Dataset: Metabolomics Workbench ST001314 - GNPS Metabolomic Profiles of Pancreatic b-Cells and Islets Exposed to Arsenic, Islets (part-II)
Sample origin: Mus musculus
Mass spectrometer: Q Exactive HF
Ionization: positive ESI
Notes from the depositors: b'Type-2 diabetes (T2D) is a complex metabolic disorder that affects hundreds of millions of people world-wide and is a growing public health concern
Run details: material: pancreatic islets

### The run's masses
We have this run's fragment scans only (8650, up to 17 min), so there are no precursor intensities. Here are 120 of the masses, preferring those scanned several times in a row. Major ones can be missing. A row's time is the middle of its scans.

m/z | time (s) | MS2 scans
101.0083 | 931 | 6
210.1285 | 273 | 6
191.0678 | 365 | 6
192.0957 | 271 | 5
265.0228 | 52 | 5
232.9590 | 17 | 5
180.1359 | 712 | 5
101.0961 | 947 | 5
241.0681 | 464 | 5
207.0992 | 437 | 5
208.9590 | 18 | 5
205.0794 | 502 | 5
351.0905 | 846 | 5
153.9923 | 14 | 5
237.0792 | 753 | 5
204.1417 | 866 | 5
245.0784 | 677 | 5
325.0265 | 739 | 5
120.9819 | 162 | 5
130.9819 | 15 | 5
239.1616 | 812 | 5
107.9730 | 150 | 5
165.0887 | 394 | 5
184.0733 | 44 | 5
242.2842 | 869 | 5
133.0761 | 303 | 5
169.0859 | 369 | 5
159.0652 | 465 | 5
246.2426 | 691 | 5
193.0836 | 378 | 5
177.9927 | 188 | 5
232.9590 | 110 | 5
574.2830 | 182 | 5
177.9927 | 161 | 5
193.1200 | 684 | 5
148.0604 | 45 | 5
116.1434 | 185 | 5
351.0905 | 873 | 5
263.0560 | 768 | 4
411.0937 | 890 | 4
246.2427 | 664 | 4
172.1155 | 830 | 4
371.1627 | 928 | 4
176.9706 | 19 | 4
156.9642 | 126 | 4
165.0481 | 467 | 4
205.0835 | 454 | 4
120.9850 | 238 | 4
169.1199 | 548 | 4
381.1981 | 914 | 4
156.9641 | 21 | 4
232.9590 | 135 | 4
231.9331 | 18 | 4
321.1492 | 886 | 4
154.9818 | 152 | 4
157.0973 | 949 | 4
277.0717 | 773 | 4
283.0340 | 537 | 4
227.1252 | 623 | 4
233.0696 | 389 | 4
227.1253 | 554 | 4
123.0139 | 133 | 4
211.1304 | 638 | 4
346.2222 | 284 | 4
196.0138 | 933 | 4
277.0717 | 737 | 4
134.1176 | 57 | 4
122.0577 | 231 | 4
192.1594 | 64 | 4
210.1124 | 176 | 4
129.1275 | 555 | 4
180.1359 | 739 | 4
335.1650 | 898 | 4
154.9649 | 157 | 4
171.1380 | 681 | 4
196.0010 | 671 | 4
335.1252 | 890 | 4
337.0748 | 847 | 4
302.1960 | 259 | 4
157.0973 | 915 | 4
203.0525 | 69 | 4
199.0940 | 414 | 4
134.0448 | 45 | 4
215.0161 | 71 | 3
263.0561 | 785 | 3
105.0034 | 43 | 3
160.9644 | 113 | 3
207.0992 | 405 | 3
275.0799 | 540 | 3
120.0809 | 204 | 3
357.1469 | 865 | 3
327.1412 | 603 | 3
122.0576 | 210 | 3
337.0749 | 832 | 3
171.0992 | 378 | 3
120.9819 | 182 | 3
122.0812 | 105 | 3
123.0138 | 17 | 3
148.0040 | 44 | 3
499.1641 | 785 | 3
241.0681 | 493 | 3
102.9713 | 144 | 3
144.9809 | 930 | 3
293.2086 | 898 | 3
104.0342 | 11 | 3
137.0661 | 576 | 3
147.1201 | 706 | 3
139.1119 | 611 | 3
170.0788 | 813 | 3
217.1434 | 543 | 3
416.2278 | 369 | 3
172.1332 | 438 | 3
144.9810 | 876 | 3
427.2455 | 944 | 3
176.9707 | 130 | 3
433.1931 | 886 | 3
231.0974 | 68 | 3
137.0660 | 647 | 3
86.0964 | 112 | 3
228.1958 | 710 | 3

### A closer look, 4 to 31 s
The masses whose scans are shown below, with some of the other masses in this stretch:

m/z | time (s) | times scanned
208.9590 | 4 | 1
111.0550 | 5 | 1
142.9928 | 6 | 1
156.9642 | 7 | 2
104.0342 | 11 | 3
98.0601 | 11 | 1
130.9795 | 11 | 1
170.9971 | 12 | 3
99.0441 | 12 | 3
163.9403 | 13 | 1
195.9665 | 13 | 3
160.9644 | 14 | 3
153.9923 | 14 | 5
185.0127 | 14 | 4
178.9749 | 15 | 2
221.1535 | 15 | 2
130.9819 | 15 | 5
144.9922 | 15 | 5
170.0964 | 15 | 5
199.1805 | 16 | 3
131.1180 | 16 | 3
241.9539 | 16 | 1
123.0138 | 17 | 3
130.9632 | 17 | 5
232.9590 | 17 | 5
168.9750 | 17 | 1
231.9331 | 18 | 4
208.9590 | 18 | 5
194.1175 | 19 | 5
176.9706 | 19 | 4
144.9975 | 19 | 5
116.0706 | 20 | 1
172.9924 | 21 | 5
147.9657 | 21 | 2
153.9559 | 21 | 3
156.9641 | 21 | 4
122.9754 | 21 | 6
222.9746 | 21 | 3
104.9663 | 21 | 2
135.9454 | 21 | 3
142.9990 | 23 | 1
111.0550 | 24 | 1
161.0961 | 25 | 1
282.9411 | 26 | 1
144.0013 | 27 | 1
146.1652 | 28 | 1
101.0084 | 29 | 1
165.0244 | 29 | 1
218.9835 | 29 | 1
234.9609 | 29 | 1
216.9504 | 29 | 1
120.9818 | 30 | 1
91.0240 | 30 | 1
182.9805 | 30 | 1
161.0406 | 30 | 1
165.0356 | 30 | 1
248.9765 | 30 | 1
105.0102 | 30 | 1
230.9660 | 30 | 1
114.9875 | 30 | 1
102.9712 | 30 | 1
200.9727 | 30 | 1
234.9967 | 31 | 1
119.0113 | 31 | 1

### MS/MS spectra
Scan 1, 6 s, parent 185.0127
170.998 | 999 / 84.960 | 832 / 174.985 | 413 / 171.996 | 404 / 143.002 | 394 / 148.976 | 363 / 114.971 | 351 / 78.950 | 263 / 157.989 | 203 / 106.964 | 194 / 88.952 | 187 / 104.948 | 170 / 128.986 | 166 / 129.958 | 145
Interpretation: Reads as inorganic or metal-containing ion.

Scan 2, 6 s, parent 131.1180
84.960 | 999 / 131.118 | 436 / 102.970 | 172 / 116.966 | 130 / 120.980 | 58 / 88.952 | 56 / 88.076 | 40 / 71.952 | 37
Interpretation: Reads as inorganic or metal-containing ion.

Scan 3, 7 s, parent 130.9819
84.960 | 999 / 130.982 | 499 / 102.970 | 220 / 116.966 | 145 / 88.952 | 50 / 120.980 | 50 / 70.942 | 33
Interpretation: Reads as inorganic or metal-containing ion.

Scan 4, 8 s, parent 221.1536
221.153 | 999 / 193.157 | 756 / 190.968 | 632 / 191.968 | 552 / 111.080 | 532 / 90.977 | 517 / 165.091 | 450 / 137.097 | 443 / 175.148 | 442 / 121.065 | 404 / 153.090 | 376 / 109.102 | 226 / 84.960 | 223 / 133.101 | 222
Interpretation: Composition C14H21O2+; not identified further.
Peaks:
- 109.102 = C8H13+
- 111.080 = C7H11O+
- 121.065 = C8H9O+
- 133.101 = C10H13+ loss of C4H8O2
- 137.097 = C9H13O+ loss of C5H8O
- 153.090 = C9H13O2+ loss of C5H8
- 165.091 = C10H13O2+ loss of C4H8
- 175.148 = C13H19+ loss of CH2O2
- 221.153 = C14H21O2+ (precursor)

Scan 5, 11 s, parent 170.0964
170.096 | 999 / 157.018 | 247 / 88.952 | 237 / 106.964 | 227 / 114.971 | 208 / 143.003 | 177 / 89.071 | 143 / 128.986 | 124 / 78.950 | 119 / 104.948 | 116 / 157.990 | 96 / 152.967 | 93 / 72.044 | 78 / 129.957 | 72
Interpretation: Best ion formula, uncertain: C12H12N+. Some main peaks are unassigned, so the spectrum may be mixed.

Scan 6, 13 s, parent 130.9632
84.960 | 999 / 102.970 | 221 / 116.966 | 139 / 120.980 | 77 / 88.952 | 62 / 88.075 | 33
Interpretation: Reads as inorganic or metal-containing ion.

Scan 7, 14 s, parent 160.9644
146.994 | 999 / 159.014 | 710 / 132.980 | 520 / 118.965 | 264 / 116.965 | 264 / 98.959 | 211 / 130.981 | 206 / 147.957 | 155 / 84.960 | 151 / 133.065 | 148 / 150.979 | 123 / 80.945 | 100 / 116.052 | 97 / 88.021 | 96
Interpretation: Reads as inorganic or metal-containing ion.

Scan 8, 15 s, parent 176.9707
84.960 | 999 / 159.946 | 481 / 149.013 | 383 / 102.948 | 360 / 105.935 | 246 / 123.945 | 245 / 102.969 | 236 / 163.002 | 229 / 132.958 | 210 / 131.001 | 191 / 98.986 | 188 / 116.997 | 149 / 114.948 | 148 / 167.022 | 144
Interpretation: Reads as inorganic or metal-containing ion.

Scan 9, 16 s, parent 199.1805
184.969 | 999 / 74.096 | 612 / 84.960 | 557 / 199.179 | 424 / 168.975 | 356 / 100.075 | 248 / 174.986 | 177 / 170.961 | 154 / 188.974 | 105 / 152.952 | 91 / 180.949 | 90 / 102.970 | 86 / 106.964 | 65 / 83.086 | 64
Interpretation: Ion C11H23N2O+, likely [M+H]+ of C11H22N2O; structure open. Some main peaks are unassigned, so the spectrum may be mixed.

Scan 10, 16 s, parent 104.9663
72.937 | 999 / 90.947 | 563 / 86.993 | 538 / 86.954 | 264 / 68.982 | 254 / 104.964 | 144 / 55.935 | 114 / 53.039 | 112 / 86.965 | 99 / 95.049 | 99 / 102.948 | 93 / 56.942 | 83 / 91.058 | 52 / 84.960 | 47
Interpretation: Reads as inorganic or metal-containing ion.

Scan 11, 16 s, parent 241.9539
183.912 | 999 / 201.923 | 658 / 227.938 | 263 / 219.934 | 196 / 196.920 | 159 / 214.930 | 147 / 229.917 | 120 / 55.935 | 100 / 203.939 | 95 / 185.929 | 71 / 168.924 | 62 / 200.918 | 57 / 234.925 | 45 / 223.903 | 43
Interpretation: Reads as inorganic or metal-containing ion.

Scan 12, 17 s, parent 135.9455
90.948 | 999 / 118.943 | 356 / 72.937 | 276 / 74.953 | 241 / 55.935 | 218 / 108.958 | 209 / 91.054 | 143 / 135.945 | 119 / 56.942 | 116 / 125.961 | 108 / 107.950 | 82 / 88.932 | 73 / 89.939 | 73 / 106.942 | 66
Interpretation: Reads as inorganic or metal-containing ion.

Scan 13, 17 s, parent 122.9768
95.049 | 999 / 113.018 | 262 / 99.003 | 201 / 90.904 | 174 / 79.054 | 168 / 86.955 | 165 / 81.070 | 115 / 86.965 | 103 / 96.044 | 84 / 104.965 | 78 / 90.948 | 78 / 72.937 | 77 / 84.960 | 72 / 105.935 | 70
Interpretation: Precursor loses 2 H2O to 86.955. No formula scored well. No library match.

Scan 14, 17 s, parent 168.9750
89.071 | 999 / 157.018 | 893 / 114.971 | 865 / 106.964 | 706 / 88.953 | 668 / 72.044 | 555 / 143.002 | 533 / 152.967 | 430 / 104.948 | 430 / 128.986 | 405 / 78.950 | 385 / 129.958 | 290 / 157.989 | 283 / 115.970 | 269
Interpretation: Reads as inorganic or metal-containing ion.

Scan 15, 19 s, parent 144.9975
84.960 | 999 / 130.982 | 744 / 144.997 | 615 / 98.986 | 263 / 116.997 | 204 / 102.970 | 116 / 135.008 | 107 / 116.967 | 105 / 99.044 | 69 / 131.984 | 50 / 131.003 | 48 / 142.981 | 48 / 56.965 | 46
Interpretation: Reads as inorganic or metal-containing ion.

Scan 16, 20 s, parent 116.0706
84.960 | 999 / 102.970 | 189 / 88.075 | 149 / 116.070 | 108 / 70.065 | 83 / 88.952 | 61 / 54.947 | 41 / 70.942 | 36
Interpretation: Ion C5H10NO2+, likely [M+H]+ of C5H9NO2; structure open. Some main peaks are unassigned, so the spectrum may be mixed.

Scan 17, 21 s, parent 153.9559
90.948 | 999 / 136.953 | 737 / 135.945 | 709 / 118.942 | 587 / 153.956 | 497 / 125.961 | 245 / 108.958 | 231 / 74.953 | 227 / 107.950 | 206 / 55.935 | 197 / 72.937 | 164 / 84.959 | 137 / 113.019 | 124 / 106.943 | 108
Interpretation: Reads as inorganic or metal-containing ion.

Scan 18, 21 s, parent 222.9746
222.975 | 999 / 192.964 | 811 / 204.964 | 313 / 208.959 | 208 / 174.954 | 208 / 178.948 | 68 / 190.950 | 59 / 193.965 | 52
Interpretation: Reads as inorganic or metal-containing ion.

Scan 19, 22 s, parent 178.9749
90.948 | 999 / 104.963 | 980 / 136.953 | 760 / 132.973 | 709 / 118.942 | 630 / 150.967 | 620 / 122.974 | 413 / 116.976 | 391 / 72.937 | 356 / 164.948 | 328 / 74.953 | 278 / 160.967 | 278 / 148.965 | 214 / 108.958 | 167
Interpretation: Reads as inorganic or metal-containing ion.

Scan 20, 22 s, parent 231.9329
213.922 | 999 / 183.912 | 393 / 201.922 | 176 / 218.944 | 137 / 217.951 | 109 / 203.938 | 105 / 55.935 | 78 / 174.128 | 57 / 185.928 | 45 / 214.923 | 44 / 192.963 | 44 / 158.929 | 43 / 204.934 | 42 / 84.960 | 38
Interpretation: Reads as inorganic or metal-containing ion.

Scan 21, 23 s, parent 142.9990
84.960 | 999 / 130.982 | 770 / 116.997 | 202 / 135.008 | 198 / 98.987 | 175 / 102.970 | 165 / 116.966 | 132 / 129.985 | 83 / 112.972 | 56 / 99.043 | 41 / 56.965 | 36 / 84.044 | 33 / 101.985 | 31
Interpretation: Reads as inorganic or metal-containing ion.

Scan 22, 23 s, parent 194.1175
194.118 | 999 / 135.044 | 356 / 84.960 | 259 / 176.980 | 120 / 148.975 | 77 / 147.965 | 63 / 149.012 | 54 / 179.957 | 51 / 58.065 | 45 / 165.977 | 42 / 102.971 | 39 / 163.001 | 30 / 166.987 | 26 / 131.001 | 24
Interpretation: Ion C11H16NO2+, likely [M+H]+ of C11H15NO2; structure open.

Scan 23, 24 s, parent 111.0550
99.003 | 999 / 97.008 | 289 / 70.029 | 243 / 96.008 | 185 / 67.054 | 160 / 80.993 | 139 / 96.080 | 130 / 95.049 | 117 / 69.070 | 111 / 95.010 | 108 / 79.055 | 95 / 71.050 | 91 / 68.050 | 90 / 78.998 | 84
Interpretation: Composition C5H7N2O+; not identified further. This scan alone may not settle the call. Some main peaks are unassigned, so the spectrum may be mixed.

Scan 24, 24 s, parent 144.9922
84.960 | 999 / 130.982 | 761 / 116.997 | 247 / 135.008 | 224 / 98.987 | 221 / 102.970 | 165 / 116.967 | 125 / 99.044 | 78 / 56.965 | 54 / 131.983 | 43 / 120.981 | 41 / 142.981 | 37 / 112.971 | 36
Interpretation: Reads as inorganic or metal-containing ion.

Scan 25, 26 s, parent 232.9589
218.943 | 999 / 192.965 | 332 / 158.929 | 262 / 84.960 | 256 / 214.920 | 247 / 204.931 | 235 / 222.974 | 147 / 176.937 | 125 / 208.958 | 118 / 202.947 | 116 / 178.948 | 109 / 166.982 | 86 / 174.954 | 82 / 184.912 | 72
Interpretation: Reads as inorganic or metal-containing ion.

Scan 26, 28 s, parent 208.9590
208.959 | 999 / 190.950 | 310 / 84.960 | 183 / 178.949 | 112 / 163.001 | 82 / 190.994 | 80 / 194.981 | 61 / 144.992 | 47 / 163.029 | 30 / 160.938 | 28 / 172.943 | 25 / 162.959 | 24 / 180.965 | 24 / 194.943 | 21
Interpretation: Reads as inorganic or metal-containing ion.

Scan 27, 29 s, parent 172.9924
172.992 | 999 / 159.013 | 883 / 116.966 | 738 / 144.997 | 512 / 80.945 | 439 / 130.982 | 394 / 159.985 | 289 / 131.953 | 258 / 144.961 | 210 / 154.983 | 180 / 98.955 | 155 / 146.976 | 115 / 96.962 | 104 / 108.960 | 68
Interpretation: Reads as inorganic or metal-containing ion.

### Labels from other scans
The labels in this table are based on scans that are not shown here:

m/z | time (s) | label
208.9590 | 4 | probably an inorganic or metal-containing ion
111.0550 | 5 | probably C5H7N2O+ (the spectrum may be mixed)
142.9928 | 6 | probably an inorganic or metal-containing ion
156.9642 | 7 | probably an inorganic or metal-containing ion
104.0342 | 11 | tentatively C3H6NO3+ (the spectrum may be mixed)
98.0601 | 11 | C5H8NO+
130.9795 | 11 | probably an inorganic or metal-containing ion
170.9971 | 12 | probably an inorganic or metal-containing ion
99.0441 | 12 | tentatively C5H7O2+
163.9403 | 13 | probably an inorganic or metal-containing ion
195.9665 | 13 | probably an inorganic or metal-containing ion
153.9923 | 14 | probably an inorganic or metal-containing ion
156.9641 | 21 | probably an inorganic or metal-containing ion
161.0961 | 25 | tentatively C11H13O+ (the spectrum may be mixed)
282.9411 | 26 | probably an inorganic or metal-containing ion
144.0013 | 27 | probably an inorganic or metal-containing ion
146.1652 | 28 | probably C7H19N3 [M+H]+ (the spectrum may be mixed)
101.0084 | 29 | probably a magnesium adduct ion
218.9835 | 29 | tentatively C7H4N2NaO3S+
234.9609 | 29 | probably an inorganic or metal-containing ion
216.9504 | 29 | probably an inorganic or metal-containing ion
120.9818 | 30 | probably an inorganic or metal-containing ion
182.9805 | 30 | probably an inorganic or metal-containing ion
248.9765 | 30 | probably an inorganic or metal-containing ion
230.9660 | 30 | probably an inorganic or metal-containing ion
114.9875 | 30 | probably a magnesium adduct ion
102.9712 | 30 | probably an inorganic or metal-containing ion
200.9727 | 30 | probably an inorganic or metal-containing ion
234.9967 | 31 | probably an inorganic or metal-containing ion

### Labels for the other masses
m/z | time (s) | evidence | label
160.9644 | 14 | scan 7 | probably an inorganic or metal-containing ion
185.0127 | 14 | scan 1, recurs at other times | probably an inorganic or metal-containing ion (perhaps background, or a peak's tail)
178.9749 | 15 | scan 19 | probably an inorganic or metal-containing ion
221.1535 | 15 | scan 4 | C14H21O2+
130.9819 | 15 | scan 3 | probably an inorganic or metal-containing ion
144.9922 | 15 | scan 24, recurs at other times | probably an inorganic or metal-containing ion (perhaps background, or a peak's tail)
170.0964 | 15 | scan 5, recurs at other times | tentatively C12H12N+ (the spectrum may be mixed) (perhaps background, or a peak's tail)
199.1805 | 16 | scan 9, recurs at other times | probably C11H22N2O [M+H]+ (the spectrum may be mixed) (perhaps background, or a peak's tail)
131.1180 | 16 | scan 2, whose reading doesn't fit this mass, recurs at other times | unassigned (perhaps background, or a peak's tail)
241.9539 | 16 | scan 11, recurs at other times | probably an inorganic or metal-containing ion (perhaps background, or a peak's tail)
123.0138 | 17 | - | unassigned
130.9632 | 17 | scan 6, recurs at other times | probably an inorganic or metal-containing ion (perhaps background, or a peak's tail)
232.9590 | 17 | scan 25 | probably an inorganic or metal-containing ion
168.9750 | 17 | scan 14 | probably an inorganic or metal-containing ion
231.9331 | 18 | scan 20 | probably an inorganic or metal-containing ion
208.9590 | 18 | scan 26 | probably an inorganic or metal-containing ion
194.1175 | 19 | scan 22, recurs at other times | probably C11H15NO2 [M+H]+ (perhaps background, or a peak's tail)
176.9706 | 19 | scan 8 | probably an inorganic or metal-containing ion
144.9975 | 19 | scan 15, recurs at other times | probably an inorganic or metal-containing ion (perhaps background, or a peak's tail)
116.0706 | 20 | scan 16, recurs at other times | probably C5H9NO2 [M+H]+ (the spectrum may be mixed) (perhaps background, or a peak's tail)
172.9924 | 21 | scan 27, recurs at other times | probably an inorganic or metal-containing ion (perhaps background, or a peak's tail)
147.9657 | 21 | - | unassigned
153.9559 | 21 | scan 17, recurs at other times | probably an inorganic or metal-containing ion (perhaps background, or a peak's tail)
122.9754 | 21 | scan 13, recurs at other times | unassigned (perhaps background, or a peak's tail)
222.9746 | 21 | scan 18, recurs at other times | probably an inorganic or metal-containing ion (perhaps background, or a peak's tail)
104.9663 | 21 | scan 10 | probably an inorganic or metal-containing ion
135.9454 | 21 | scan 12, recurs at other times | probably an inorganic or metal-containing ion (perhaps background, or a peak's tail)
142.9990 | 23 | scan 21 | probably an inorganic or metal-containing ion
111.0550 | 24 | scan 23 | probably C5H7N2O+ (the spectrum may be mixed)
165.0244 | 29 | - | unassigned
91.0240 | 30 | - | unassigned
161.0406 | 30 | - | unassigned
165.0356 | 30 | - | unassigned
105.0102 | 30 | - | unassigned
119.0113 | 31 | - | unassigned